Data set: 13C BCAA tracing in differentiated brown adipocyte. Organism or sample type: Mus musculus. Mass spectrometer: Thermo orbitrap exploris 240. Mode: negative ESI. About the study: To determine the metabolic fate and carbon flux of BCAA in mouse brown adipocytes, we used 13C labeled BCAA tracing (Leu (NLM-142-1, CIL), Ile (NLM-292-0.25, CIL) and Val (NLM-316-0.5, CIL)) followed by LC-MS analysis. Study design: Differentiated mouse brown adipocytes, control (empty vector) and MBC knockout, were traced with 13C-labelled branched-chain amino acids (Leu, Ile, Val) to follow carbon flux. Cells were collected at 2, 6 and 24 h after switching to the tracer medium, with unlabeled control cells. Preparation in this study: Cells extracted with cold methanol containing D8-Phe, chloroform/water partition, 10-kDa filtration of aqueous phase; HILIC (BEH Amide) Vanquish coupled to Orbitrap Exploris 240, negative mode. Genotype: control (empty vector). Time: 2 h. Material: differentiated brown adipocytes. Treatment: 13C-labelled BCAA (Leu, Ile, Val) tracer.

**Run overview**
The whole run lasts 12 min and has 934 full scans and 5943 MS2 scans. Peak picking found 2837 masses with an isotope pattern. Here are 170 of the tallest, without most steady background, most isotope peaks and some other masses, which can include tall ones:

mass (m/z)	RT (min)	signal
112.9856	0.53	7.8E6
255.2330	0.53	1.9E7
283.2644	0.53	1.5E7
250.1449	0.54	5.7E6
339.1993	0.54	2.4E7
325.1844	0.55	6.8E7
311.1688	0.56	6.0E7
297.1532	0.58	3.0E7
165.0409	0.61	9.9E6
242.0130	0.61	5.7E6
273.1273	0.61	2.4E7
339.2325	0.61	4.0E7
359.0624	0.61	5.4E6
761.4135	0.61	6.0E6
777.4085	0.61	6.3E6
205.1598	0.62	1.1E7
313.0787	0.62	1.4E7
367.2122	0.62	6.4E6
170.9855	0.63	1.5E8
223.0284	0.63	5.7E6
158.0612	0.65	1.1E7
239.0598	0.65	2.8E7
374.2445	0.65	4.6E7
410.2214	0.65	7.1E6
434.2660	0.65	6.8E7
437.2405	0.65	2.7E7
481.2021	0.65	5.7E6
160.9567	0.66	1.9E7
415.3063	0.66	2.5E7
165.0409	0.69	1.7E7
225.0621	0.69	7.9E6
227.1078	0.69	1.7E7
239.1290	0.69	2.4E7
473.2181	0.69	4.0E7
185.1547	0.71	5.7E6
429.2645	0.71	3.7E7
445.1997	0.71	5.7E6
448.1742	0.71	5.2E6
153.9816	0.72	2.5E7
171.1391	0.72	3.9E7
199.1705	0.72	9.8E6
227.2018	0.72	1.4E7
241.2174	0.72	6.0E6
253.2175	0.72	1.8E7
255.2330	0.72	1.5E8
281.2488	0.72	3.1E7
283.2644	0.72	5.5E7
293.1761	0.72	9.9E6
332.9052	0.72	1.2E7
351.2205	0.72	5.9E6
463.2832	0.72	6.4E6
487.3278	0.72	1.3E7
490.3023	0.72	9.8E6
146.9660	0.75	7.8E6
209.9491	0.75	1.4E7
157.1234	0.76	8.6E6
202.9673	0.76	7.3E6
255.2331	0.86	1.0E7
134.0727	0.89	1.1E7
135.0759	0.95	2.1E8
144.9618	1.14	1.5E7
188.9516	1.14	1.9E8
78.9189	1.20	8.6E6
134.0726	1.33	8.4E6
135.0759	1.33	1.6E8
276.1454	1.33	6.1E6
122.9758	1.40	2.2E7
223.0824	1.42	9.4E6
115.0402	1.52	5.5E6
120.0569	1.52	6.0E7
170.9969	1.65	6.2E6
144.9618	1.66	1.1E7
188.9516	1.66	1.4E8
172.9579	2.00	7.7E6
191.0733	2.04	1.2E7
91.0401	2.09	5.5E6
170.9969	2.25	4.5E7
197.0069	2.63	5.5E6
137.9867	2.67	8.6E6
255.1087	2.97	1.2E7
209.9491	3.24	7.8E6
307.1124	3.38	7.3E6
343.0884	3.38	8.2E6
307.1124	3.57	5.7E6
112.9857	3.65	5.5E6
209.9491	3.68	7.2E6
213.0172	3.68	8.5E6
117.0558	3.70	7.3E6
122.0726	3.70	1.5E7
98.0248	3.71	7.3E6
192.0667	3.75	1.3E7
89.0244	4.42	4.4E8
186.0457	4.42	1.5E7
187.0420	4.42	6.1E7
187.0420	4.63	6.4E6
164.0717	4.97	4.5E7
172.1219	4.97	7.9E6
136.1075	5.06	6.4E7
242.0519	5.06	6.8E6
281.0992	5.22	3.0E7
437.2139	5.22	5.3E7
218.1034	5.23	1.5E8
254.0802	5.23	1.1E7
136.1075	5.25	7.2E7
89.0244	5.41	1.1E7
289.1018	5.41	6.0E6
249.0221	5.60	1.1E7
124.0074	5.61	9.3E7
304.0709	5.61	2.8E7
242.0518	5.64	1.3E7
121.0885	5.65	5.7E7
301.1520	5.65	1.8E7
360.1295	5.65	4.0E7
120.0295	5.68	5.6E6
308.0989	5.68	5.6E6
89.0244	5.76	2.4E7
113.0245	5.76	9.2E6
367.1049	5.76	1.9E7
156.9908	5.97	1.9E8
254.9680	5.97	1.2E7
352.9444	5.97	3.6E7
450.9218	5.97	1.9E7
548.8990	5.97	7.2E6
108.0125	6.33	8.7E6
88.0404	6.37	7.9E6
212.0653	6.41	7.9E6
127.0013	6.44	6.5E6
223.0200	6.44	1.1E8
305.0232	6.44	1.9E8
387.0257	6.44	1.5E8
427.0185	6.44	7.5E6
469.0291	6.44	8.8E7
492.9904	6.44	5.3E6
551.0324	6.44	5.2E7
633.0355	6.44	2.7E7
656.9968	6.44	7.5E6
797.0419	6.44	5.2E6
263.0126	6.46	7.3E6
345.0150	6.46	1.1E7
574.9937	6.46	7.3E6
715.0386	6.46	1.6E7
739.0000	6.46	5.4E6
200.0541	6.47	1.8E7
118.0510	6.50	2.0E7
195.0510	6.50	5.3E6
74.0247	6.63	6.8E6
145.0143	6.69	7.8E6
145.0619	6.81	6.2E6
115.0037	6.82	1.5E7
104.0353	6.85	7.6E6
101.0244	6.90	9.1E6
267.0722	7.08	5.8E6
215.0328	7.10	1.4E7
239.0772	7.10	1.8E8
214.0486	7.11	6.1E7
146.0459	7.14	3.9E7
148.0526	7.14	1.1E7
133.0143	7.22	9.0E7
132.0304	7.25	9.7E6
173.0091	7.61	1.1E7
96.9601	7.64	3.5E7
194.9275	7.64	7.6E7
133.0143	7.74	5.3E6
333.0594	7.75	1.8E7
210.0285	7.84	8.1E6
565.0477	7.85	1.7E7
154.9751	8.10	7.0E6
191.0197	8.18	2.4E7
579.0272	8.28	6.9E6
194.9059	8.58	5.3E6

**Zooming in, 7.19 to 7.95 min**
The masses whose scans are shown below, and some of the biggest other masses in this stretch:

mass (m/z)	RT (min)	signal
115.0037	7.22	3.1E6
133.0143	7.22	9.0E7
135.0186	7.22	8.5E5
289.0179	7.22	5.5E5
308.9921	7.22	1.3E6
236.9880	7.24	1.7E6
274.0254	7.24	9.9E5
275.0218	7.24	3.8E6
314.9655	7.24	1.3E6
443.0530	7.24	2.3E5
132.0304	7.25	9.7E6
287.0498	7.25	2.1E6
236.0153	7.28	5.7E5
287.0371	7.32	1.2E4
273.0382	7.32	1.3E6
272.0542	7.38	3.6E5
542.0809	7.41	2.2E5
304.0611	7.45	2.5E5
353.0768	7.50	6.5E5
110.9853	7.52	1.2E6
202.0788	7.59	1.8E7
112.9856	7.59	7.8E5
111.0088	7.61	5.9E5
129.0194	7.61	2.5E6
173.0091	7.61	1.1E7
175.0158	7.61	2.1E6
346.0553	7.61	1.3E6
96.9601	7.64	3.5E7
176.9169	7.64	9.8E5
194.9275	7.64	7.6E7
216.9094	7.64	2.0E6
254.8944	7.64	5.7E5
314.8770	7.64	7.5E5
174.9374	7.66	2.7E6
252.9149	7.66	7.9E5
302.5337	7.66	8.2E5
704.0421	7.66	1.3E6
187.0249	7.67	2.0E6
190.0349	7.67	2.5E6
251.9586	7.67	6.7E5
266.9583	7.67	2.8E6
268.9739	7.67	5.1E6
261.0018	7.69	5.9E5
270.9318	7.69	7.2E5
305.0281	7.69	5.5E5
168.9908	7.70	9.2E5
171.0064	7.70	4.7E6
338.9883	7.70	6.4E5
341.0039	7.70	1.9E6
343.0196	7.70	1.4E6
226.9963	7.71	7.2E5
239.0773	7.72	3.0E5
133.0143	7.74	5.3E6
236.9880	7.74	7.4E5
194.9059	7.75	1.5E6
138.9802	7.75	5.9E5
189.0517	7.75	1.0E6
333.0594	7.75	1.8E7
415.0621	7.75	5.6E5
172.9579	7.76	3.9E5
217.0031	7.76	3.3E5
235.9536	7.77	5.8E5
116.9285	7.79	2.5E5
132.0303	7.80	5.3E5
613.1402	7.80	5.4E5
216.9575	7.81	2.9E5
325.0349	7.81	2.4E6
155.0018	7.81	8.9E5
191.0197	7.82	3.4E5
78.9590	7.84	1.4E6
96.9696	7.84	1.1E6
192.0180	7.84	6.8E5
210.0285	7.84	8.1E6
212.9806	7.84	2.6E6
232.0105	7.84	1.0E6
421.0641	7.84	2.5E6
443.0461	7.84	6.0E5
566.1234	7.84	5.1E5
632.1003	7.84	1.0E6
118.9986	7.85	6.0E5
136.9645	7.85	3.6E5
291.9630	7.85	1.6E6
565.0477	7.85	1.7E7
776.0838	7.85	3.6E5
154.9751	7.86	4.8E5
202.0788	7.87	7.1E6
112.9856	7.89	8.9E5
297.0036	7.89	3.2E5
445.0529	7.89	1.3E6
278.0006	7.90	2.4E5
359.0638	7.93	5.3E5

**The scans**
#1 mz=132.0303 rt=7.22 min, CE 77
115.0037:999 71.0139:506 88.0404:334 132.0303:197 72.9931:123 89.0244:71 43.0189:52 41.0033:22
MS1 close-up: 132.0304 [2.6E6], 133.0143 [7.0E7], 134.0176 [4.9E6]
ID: The ion is C4H6NO4-. Confidence 1.00. Likely class: Carboxylic acids and derivatives.
Fragment ions: 132.0303 precursor; 115.0037 C4H3O4- (loss of NH3); 89.0244 C3H5O3- (loss of HNCO); 88.0404 C3H6NO2- (loss of CO2); 72.9931 C2HO3- (loss of C2H5NO); 71.0139 C3H3O2- (loss of CH3NO2); 43.0189 C2H3O- (loss of C2H3NO3)

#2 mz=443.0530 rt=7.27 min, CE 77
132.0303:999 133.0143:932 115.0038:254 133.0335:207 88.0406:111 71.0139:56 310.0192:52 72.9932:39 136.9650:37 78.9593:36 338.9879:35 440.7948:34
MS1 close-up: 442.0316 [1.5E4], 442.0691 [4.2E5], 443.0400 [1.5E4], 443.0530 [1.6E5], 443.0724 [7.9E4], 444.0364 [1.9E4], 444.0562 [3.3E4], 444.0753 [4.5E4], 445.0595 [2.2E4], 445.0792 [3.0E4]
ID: Fragments with one fitting formula: 115.0038 C4H3O4-, 88.0406 C3H6NO2-, 71.0139 C3H3O2-. No formula scored well. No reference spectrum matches.

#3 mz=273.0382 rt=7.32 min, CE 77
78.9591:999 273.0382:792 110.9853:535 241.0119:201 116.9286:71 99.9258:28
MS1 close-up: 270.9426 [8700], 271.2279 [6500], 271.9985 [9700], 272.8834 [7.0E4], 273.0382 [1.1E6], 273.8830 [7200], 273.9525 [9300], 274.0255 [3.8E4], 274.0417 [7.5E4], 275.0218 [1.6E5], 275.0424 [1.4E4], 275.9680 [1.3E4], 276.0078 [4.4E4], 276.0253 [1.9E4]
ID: C7H14O9P-; most likely C7H15O9P as [M-H]-. No structure assigned. Confidence 0.99.
Chance of each structure for C7H15O9P [M-H]-: COP(=O)(O)OC1C(O)C(O)C(O)C(O)C1O 47%; COP(=O)(O)OC1OC(CO)C(O)C(O)C1O 13%; COP(=O)(O)OCC1OC(O)C(O)C(O)C1O 4%; other 36%
Fragment ions: 273.0382 precursor; 241.0119 C6H10O8P- (loss of CH4O); 110.9853 CH4O4P- (loss of C6H10O5); 78.9591 O3P- (loss of C7H14O6)

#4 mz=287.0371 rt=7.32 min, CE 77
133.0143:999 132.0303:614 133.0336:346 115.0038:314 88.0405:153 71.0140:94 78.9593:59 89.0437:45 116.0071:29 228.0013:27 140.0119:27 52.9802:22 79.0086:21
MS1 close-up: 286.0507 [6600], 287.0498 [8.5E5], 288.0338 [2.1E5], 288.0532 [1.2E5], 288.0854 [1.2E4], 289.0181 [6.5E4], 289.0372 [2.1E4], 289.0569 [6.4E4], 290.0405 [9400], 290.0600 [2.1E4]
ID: Fragments with one fitting formula: 115.0038 C4H3O4-, 71.0140 C3H3O2-. No formula scored well. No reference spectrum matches. The spectrum may be mixed.

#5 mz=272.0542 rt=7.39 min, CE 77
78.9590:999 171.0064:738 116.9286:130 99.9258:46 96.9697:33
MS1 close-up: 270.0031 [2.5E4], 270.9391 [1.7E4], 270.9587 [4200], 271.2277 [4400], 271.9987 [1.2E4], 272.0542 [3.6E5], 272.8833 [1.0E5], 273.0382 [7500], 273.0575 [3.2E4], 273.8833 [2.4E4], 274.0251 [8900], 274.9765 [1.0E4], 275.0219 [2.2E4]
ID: C7H15NO8P-; most likely C7H16NO8P as [M-H]-. No structure assigned. Confidence 0.99.
Fragment ions: 171.0064 C3H8O6P- (loss of C4H7NO2); 78.9590 O3P- (loss of C7H15NO5)

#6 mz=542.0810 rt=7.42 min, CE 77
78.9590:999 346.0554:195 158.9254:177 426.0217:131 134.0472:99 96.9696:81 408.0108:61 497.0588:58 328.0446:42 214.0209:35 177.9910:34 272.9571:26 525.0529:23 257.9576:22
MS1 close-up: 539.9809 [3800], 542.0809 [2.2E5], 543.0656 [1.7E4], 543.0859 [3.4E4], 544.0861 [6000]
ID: C14H22N7O12P2-; most likely C14H23N7O12P2 as [M-H]-. No structure assigned. Confidence 0.91. Likely class: Purine nucleotides.
Fragment ions: 497.0588 C13H19N6O11P2- (loss of CH3NO); 134.0472 C5H4N5-; 96.9696 H2O4P-; 78.9590 O3P-

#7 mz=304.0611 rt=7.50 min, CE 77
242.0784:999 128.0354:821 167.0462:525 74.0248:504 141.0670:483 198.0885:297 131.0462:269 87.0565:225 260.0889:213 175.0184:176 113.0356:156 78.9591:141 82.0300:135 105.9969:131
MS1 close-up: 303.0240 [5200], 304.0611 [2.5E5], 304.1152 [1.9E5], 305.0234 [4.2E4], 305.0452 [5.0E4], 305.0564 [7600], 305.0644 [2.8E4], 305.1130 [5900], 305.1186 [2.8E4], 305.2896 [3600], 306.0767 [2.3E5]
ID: The ion is C10H14N3O6S-. Confidence 0.98. Likely class: Carboxylic acids and derivatives.
Fragment ions: 260.0889 C9H14N3O6- (loss of CS); 242.0784 C9H12N3O5- (loss of CH2OS); 198.0885 C8H12N3O3- (loss of C2H2O3S); 175.0184 C5H7N2O3S- (loss of C5H7NO3); 167.0462 C7H7N2O3- (loss of C3H7NO3S); 141.0670 C6H9N2O2- (loss of C4H5NO4S); 131.0462 C4H7N2O3- (loss of C6H7NO3S); 128.0354 C5H6NO3- (loss of C5H8N2O3S); 113.0356 C4H5N2O2- (loss of C6H9NO4S); 105.9969 C2H4NO2S- (loss of C8H10N2O4); 87.0565 C3H7N2O-; 82.0300 C4H4NO-; 74.0248 C2H4NO2-

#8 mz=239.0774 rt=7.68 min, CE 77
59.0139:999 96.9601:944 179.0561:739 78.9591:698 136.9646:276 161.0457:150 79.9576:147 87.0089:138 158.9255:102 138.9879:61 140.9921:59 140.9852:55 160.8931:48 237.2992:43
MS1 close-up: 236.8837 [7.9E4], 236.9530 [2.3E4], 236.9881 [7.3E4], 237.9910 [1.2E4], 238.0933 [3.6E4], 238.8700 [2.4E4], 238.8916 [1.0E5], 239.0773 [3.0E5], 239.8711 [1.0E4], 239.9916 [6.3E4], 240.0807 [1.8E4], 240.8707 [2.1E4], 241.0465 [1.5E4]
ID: The ion is C8H15O8-.

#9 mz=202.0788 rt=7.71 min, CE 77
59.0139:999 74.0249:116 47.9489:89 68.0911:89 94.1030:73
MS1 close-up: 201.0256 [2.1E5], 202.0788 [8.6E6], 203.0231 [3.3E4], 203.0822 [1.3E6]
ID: No formula scored well. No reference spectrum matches.

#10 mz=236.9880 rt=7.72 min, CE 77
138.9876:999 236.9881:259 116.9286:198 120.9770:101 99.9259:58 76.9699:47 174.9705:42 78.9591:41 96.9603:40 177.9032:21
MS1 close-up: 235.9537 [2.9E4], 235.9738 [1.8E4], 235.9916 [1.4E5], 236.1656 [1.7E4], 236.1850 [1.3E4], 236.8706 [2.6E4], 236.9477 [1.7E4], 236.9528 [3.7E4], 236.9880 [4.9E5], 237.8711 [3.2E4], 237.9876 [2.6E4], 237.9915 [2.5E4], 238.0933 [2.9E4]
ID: Likely inorganic or metal-containing ion. Confidence 0.80.

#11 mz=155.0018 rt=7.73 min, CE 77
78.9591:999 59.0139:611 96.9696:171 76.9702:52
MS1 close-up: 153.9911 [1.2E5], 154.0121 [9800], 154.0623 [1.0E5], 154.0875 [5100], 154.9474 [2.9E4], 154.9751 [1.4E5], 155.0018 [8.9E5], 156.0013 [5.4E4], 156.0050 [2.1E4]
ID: Likely inorganic or metal-containing ion. Confidence 0.80.

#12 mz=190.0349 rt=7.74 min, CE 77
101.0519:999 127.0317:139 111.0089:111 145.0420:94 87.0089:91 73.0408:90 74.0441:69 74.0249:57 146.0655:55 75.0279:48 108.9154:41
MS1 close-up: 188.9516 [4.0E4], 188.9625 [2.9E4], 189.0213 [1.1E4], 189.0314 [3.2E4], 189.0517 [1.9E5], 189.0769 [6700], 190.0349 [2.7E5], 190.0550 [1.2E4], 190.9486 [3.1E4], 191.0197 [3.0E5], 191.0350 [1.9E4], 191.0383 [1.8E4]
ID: Fragments with one fitting formula: 111.0089 C5H3O3-, 87.0089 C3H3O3-, 74.0249 C2H4NO2-. No formula scored well. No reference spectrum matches.

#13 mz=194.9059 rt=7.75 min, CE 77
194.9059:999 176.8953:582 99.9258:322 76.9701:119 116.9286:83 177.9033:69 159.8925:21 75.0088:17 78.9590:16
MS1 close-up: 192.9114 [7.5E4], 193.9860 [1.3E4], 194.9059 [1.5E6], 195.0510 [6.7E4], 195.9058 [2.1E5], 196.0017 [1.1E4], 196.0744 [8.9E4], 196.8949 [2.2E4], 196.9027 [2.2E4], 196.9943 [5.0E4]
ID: Likely inorganic or metal-containing ion. Confidence 0.80.

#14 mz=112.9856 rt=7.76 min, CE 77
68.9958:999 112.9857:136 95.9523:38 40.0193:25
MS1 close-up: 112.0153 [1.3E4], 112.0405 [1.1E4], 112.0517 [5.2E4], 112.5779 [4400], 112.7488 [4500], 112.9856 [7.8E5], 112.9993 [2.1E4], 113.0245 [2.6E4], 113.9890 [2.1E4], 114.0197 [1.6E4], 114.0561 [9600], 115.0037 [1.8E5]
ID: Likely Trifluoroacetic acid, O=C(O)C(F)(F)F (C2HF3O2, [M-H]-). Confidence 0.81.
Chance of each structure for C2HF3O2 [M-H]-: Trifluoroacetic acid, O=C(O)C(F)(F)F 81%; other 19%
Fragment ions: 112.9857 precursor; 68.9958 CF3- (loss of CO2)

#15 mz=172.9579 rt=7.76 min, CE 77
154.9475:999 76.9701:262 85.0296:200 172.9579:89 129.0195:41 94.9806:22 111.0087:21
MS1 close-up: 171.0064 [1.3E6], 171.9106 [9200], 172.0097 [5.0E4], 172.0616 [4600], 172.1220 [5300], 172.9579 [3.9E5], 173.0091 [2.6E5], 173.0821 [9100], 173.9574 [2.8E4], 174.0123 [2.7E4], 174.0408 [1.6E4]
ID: Likely inorganic or metal-containing ion. Confidence 0.80.

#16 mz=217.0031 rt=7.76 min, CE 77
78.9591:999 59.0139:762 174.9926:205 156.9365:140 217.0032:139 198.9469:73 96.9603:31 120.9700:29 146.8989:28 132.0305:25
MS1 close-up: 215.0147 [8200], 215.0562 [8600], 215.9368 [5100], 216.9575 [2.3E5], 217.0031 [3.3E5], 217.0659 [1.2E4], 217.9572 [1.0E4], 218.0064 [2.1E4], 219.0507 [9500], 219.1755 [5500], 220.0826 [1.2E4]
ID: Losses from the precursor: C2H2O to 174.9926. Fragments with one fitting formula: 59.0139 C2H3O2-. Ranked ion formulas (unconfirmed): C4H11O6P2-, score 0.35. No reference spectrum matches.

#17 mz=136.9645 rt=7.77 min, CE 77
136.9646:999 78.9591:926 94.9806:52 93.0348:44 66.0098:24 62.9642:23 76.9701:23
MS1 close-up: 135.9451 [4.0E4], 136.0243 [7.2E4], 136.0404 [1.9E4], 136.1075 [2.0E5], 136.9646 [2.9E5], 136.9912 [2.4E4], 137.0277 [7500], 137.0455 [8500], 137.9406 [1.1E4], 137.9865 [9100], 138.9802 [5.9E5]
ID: Best ion formula, uncertain: C2H2O5P-. Confidence 0.72.
Chance of each structure for C2H3O5P [M-H]-: O=C1COP(=O)(O)O1 (in silico) 11%; other 89%
Fragment ions: 136.9646 precursor; 78.9591 O3P- (loss of C2H2O2)

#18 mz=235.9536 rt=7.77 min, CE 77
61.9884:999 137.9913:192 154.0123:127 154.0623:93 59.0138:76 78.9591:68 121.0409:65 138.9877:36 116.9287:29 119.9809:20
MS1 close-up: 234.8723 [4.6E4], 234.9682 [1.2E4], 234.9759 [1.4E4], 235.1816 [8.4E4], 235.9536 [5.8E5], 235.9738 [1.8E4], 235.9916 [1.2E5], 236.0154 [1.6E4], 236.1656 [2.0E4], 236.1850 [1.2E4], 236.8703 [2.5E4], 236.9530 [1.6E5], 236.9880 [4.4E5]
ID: No formula scored well. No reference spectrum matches.

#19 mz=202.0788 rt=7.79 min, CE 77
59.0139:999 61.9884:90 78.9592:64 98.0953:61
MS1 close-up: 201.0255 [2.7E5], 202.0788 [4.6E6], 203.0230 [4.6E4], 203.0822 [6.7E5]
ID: The ion is C12H13NP-. Possibly formed in the source. Some main peaks are unassigned, so the spectrum may be mixed.

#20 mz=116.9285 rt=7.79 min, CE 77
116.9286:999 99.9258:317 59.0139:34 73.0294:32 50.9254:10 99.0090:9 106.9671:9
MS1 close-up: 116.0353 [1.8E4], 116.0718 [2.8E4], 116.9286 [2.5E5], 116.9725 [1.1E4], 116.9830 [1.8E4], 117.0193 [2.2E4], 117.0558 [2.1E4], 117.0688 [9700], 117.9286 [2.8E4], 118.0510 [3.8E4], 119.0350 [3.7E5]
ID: No formula scored well. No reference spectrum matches.

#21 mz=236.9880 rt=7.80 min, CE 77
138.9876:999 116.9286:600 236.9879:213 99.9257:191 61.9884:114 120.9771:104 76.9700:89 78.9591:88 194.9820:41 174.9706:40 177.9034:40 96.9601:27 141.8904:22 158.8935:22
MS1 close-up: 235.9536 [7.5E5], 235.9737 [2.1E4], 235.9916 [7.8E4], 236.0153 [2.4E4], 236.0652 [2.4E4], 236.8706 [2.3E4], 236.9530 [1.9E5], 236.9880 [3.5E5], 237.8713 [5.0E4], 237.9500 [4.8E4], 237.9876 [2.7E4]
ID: Likely inorganic or metal-containing ion. Confidence 0.80.

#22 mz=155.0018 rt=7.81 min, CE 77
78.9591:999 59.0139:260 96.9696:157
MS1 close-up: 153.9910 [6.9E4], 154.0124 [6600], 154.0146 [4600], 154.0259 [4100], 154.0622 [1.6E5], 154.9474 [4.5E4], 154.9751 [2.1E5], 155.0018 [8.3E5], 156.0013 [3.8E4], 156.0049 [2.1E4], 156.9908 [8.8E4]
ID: Likely inorganic or metal-containing ion. Confidence 0.80.

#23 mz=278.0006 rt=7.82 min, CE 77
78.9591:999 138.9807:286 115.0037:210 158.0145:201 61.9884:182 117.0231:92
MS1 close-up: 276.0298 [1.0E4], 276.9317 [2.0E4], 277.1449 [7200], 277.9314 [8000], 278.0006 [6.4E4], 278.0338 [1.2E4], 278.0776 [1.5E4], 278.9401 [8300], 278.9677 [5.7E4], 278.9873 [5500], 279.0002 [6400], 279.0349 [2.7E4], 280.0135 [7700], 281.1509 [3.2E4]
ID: Ranked ion formulas (unconfirmed): C8H9ClN3O4S-, score 0.22; C7H9N3O5PS-, score 0.09. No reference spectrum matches.

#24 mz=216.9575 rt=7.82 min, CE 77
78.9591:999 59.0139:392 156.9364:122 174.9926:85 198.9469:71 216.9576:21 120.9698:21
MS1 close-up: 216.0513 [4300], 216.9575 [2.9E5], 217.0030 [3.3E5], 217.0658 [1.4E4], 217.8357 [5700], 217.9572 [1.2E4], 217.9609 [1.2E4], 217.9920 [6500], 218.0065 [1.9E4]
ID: Likely inorganic or metal-containing ion. Confidence 0.80. The spectrum may be mixed.

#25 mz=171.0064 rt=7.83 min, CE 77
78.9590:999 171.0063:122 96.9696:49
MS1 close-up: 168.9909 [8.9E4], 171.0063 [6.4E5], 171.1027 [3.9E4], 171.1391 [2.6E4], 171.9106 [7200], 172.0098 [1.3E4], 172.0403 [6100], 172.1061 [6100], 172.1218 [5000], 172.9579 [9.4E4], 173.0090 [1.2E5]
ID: [M-H]- of C3H9O6P; best candidate, uncertain: Glycerol 3-phosphate, O=P(O)(O)OCC(O)CO. Confidence 0.53.
Chance of each structure for C3H9O6P [M-H]-: Glycerol 3-phosphate, O=P(O)(O)OCC(O)CO 53%; Glycerol 2-phosphate, O=P(O)(O)OC(CO)CO 23%; other 24%
Fragment ions: 171.0063 precursor; 96.9696 H2O4P- (loss of C3H6O2); 78.9590 O3P- (loss of C3H8O3)

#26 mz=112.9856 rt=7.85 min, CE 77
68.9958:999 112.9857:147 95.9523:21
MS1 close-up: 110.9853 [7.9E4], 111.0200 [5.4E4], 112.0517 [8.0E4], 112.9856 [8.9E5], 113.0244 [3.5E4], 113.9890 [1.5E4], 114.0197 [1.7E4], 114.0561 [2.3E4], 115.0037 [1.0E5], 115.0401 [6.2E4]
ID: Likely Trifluoroacetic acid, O=C(O)C(F)(F)F (C2HF3O2, [M-H]-). Confidence 0.82. Likely class: Carboxylic acids and derivatives.
Chance of each structure for C2HF3O2 [M-H]-: Trifluoroacetic acid, O=C(O)C(F)(F)F 82%; other 18%
Fragment ions: 112.9857 precursor; 68.9958 CF3- (loss of CO2)

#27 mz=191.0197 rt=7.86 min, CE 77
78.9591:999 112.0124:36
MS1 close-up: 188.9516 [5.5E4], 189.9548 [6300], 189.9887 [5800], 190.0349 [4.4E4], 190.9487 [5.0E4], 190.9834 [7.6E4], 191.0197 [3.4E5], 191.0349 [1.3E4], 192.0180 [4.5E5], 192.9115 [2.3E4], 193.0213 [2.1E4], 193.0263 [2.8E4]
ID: Best ion formula, uncertain: C6H7O7-. Some main peaks are unassigned, so the spectrum may be mixed.

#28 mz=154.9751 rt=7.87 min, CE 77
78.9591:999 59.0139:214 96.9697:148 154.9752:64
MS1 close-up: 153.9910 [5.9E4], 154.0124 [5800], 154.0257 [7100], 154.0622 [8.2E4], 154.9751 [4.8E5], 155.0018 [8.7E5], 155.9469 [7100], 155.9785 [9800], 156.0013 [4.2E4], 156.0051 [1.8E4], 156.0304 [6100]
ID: Likely 2-Phosphoglycolic Acid, O=C(O)COP(=O)(O)O (C2H5O6P, [M-H]-). Confidence 0.82. The spectrum may be mixed.
Chance of each structure for C2H5O6P [M-H]-: 2-Phosphoglycolic Acid, O=C(O)COP(=O)(O)O 82%; other 18%
Fragment ions: 154.9752 precursor; 96.9697 H2O4P- dihydrogen phosphate; 78.9591 O3P- metaphosphate; 59.0139 C2H3O2- acetate or sugar cross-ring ion

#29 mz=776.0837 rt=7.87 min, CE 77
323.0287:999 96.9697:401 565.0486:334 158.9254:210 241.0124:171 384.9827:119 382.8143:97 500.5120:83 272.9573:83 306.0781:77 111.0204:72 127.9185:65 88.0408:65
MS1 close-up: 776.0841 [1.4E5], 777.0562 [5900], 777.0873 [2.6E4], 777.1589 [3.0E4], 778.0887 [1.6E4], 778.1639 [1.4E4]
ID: Fragments with one fitting formula: 111.0204 C4H3N2O2-, 88.0408 C3H6NO2-. No formula scored well. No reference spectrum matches.

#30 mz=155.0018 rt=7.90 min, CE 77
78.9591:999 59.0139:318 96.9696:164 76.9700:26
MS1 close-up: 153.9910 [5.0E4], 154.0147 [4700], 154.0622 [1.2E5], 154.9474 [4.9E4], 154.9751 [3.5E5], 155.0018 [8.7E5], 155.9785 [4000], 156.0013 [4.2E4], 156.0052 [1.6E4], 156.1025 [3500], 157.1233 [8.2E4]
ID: Likely inorganic or metal-containing ion. Confidence 0.80.

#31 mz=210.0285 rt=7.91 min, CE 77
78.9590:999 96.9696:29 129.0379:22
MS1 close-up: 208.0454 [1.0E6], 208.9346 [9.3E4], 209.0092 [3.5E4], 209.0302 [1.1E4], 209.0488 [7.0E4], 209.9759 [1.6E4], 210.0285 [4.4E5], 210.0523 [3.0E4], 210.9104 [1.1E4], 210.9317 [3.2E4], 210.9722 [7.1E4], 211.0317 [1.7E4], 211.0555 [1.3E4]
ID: Likely Phosphocreatine, CN(CC(=O)O)C(=N)NP(=O)(O)O (C4H10N3O5P, [M-H]-). Confidence 0.79. Likely class: Carboxylic acids and derivatives.
Chance of each structure for C4H10N3O5P [M-H]-: Phosphocreatine, CN(CC(=O)O)C(=N)NP(=O)(O)O 79%; CC(NC(=N)NP(=O)(O)O)C(=O)O (in silico) 3%; other 18%
Fragment ions: 78.9590 O3P- metaphosphate

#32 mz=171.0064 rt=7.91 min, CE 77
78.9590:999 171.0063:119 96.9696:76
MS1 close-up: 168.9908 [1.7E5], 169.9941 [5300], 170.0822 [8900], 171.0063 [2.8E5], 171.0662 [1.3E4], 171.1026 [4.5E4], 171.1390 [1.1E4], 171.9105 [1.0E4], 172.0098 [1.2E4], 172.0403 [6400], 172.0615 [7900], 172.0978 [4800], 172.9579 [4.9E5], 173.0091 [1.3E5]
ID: [M-H]- of C3H9O6P; best candidate, uncertain: Glycerol 3-phosphate, O=P(O)(O)OCC(O)CO. Confidence 0.53.
Chance of each structure for C3H9O6P [M-H]-: Glycerol 3-phosphate, O=P(O)(O)OCC(O)CO 53%; Glycerol 2-phosphate, O=P(O)(O)OC(CO)CO 23%; other 24%
Fragment ions: 171.0063 precursor; 96.9696 H2O4P- (loss of C3H6O2); 78.9590 O3P- (loss of C3H8O3)

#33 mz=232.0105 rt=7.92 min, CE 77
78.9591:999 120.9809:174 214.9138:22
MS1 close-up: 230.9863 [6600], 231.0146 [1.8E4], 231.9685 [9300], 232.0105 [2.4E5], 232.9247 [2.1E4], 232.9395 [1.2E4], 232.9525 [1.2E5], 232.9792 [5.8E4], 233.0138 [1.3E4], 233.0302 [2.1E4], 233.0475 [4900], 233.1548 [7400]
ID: Comes out with scan 31, and together they fit one molecule, C4H10N3O5P, as [M-H]- there and [M+Na-2H]- here. Likely Phosphocreatine, CN(CC(=O)O)C(=N)NP(=O)(O)O (C4H10N3O5P, [M+Na-2H]-). Confidence 0.80. Likely class: Carboxylic acids and derivatives. This ion alone may not settle the call.
Fragment ions: 78.9591 O3P- metaphosphate

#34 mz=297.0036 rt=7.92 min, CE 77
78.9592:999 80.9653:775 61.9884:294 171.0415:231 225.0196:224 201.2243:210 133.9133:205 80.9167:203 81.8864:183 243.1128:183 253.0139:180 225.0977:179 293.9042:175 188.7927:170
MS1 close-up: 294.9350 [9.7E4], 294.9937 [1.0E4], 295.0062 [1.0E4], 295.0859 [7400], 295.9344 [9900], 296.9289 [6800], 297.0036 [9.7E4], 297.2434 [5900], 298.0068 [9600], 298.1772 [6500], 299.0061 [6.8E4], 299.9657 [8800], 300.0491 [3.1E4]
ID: Losses from the precursor: CO2 to 253.0139. Fragments with one fitting formula: 171.0415 C6H7N2O4-. No formula scored well. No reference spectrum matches.

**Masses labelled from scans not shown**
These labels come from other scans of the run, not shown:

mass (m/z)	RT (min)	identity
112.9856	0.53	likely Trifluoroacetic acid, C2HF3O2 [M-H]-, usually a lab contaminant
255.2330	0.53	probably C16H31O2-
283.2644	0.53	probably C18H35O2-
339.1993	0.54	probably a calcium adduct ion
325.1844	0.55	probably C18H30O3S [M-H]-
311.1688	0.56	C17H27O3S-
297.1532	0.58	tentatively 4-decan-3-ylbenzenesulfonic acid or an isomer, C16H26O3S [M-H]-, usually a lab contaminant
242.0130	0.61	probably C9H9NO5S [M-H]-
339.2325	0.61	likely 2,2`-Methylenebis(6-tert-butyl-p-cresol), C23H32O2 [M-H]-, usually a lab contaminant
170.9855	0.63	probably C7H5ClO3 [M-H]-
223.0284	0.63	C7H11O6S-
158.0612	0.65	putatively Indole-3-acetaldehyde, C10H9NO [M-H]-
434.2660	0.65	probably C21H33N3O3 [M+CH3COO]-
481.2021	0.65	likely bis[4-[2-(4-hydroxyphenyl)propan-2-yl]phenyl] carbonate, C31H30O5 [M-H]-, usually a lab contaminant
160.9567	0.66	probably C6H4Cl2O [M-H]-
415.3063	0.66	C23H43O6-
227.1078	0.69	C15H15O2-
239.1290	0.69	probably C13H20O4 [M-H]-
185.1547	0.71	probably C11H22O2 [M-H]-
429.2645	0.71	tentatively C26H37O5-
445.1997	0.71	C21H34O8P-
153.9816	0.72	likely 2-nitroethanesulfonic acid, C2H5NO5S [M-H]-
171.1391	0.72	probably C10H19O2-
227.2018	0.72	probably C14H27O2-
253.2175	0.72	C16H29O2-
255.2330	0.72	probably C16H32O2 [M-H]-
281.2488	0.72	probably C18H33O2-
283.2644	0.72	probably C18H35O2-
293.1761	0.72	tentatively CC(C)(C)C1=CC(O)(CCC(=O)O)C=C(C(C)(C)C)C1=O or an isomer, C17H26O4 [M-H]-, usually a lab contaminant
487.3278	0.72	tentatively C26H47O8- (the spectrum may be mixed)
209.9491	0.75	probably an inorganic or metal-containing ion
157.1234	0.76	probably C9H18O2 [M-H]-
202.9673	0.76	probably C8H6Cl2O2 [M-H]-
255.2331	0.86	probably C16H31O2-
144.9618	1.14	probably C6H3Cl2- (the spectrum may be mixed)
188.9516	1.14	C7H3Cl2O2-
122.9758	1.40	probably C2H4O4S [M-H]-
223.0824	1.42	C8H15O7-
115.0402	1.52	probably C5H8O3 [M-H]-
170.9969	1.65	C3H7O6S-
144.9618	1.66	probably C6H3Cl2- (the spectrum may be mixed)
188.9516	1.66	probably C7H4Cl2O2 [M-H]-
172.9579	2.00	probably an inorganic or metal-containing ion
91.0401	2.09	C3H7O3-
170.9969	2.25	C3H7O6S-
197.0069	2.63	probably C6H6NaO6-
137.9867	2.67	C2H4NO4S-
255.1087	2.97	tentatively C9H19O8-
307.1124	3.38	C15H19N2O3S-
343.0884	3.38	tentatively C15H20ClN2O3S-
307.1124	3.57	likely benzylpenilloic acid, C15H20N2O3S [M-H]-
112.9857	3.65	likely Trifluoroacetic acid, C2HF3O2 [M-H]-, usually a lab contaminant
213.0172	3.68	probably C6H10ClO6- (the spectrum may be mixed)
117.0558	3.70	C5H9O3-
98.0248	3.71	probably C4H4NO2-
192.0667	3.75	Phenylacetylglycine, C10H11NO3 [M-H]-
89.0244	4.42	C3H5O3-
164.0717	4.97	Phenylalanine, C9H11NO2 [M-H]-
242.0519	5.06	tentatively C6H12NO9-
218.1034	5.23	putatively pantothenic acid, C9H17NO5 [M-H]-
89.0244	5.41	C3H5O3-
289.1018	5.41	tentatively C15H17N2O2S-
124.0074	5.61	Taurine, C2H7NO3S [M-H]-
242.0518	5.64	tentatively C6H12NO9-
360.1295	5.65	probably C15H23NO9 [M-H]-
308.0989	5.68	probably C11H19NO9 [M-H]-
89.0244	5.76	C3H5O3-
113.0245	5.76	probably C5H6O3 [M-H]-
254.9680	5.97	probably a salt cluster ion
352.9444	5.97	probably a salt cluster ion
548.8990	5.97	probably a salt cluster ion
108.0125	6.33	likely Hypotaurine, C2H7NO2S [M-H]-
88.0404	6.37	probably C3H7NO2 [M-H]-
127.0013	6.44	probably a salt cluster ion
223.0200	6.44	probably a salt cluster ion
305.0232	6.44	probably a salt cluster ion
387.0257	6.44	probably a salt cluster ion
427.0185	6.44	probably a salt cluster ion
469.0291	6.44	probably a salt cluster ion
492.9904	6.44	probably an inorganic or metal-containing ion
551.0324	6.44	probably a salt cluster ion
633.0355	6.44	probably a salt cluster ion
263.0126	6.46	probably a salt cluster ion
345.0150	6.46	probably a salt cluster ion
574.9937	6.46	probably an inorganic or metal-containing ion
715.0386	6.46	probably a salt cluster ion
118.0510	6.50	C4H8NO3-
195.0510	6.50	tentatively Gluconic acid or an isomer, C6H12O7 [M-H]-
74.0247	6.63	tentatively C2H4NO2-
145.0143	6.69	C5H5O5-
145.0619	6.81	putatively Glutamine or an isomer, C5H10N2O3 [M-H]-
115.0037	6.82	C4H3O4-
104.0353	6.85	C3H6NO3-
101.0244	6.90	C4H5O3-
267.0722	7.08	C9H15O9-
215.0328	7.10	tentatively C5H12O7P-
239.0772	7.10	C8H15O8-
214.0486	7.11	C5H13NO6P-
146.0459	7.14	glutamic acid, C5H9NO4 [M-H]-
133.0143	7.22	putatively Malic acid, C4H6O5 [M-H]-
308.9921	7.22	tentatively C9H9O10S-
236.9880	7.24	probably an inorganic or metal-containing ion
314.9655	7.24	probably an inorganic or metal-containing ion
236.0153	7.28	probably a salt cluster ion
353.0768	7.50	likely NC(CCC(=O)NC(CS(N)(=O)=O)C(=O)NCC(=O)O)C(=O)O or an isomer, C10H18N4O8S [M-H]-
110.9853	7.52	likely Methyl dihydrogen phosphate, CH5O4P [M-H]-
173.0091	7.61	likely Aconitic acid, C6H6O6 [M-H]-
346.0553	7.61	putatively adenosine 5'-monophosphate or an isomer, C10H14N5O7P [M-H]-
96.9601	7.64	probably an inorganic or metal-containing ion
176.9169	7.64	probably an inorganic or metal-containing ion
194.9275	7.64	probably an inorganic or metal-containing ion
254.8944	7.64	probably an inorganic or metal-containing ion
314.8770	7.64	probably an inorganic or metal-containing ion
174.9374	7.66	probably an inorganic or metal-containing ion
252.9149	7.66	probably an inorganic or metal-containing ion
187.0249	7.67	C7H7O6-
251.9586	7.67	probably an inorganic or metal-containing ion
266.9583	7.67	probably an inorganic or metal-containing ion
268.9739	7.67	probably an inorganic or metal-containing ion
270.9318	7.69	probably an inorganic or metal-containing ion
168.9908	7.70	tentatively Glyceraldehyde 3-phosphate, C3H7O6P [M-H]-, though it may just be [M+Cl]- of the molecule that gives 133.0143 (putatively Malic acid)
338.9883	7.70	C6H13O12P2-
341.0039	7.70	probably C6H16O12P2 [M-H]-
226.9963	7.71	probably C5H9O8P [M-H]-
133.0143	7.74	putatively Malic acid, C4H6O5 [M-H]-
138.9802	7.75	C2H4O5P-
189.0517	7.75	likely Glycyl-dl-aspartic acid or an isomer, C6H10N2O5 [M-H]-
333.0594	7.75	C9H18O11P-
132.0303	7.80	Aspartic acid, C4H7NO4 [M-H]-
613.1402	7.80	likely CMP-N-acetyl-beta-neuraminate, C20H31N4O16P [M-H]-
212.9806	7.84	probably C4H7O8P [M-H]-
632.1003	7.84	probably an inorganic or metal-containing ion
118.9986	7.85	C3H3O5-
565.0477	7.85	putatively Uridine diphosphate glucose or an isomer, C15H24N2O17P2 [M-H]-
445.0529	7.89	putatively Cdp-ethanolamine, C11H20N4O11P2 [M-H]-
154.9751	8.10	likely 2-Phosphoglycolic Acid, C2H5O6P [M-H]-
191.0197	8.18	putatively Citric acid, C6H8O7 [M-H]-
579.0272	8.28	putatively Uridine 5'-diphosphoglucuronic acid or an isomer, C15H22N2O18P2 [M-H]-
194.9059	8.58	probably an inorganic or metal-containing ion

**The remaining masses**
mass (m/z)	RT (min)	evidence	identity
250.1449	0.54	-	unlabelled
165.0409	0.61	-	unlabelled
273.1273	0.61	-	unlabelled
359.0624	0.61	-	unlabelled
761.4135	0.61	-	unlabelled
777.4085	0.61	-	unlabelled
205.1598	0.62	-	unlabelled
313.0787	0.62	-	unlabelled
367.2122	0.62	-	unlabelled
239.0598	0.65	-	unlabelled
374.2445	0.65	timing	probably [M-H]- of the molecule that gives 434.2660 (C21H33N3O3)
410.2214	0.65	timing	probably [M+Cl]- of the molecule that gives 434.2660 (C21H33N3O3)
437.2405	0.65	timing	probably [M+NO3]- of the molecule that gives 434.2660 (C21H33N3O3)
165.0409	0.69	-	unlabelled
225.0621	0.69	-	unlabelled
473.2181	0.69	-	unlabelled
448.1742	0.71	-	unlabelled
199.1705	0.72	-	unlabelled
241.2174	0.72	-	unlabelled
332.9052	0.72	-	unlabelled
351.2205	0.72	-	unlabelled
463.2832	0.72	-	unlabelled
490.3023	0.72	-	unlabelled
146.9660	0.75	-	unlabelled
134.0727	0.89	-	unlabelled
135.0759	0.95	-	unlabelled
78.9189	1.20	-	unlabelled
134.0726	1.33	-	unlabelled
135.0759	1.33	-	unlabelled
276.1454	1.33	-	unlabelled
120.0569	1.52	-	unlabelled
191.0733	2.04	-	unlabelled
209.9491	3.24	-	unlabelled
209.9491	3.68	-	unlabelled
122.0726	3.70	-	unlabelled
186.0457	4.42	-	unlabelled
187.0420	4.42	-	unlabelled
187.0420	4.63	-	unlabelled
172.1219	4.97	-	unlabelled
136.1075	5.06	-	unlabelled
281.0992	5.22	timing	probably [M+NO3]- of the molecule that gives 218.1034 (putatively pantothenic acid)
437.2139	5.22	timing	probably [2M-H]- of the molecule that gives 218.1034 (putatively pantothenic acid)
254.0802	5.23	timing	probably [M+Cl]- of the molecule that gives 218.1034 (putatively pantothenic acid)
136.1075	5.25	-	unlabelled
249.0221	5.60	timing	probably [2M-H]- of the molecule that gives 124.0074 (Taurine)
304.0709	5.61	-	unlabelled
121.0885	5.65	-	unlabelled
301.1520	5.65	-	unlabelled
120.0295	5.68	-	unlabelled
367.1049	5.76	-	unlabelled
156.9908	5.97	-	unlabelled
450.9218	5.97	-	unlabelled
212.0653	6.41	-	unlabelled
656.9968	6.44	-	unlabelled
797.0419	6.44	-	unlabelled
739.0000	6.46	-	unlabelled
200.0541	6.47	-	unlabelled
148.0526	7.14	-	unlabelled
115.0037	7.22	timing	probably [M-H-H2O]- of the molecule that gives 133.0143 (putatively Malic acid)
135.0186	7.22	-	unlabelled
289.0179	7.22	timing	probably [2M+Na-2H]- of the molecule that gives 133.0143 (putatively Malic acid)
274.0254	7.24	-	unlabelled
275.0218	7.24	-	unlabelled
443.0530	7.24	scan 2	unlabelled
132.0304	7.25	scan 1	C4H6NO4-
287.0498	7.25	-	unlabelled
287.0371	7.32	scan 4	unlabelled
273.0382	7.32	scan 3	probably C7H15O9P [M-H]-
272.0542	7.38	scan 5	probably C7H16NO8P [M-H]-
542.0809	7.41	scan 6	probably C14H23N7O12P2 [M-H]-
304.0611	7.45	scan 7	C10H14N3O6S-
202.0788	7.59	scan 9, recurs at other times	unlabelled (perhaps background, or a peak's tail)
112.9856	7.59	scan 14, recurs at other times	likely Trifluoroacetic acid, C2HF3O2 [M-H]-, usually a lab contaminant (perhaps background, or a peak's tail)
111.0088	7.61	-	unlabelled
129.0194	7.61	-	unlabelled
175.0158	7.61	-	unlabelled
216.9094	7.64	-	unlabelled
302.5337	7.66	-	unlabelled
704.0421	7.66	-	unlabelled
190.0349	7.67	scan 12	unlabelled
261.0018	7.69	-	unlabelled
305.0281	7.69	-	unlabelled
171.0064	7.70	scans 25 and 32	tentatively Glycerol 3-phosphate, C3H9O6P [M-H]-
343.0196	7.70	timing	probably [2M-H]- of the molecule that gives 171.0064 (tentatively Glycerol 3-phosphate)
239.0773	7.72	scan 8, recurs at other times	probably C8H15O8- (perhaps background, or a peak's tail)
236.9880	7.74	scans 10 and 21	probably an inorganic or metal-containing ion
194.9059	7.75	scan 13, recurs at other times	probably an inorganic or metal-containing ion (perhaps background, or a peak's tail)
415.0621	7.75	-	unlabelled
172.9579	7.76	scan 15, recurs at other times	probably an inorganic or metal-containing ion (perhaps background, or a peak's tail)
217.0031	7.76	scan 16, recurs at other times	unlabelled (perhaps background, or a peak's tail)
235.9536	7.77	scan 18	unlabelled
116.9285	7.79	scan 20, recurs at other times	unlabelled (perhaps background, or a peak's tail)
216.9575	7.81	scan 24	probably an inorganic or metal-containing ion
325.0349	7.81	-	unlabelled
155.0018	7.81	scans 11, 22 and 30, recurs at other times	probably an inorganic or metal-containing ion (perhaps background, or a peak's tail)
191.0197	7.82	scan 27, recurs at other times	tentatively C6H7O7- (the spectrum may be mixed) (perhaps background, or a peak's tail)
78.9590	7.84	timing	probably an in-source fragment of the molecule that gives 210.0285 (likely Phosphocreatine)
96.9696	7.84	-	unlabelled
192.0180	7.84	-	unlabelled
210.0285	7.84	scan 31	likely Phosphocreatine, C4H10N3O5P [M-H]-
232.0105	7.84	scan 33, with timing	probably [M+Na-2H]- of the molecule that gives 210.0285 (likely Phosphocreatine)
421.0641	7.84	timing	probably [2M-H]- of the molecule that gives 210.0285 (likely Phosphocreatine)
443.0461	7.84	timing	probably [2M+Na-2H]- of the molecule that gives 210.0285 (likely Phosphocreatine)
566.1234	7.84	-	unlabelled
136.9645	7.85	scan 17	tentatively C2H2O5P-
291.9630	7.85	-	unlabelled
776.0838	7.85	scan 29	unlabelled
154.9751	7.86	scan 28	likely 2-Phosphoglycolic Acid, C2H5O6P [M-H]- (the spectrum may be mixed)
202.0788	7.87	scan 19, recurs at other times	probably C12H13NP- (the spectrum may be mixed) (perhaps background, or a peak's tail)
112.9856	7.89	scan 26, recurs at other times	likely Trifluoroacetic acid, C2HF3O2 [M-H]-, usually a lab contaminant (perhaps background, or a peak's tail)
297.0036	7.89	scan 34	unlabelled
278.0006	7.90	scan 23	unlabelled
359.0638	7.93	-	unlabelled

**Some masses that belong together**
- At 0.65 min, 4 masses probably come from one molecule, C21H33N3O3: 434.2660 [M+CH3COO]-, 374.2445 [M-H]-, 410.2214 [M+Cl]- and 437.2405 [M+NO3]-.
- At 5.23 min, 4 masses probably come from one molecule, putatively pantothenic acid (C9H17NO5): 218.1034 [M-H]-, 254.0802 [M+Cl]-, 281.0992 [M+NO3]- and 437.2139 [2M-H]-.
- At 5.61 min, 2 masses probably come from one molecule, Taurine (C2H7NO3S): 124.0074 [M-H]- and 249.0221 [2M-H]-.
- At 7.22 min, 3 masses probably come from one molecule, putatively Malic acid (C4H6O5): 133.0143 [M-H]-, 115.0037 [M-H-H2O]- and 289.0179 [2M+Na-2H]-.
- At 7.70 min, 2 masses probably come from one molecule, tentatively Glycerol 3-phosphate (C3H9O6P): 171.0064 [M-H]- and 343.0196 [2M-H]-.
- At 7.84 min, 5 masses probably come from one molecule, likely Phosphocreatine (C4H10N3O5P): 210.0285 [M-H]-, 232.0105 [M+Na-2H]-, 421.0641 [2M-H]-, 443.0461 [2M+Na-2H]- and 78.9590 fragment.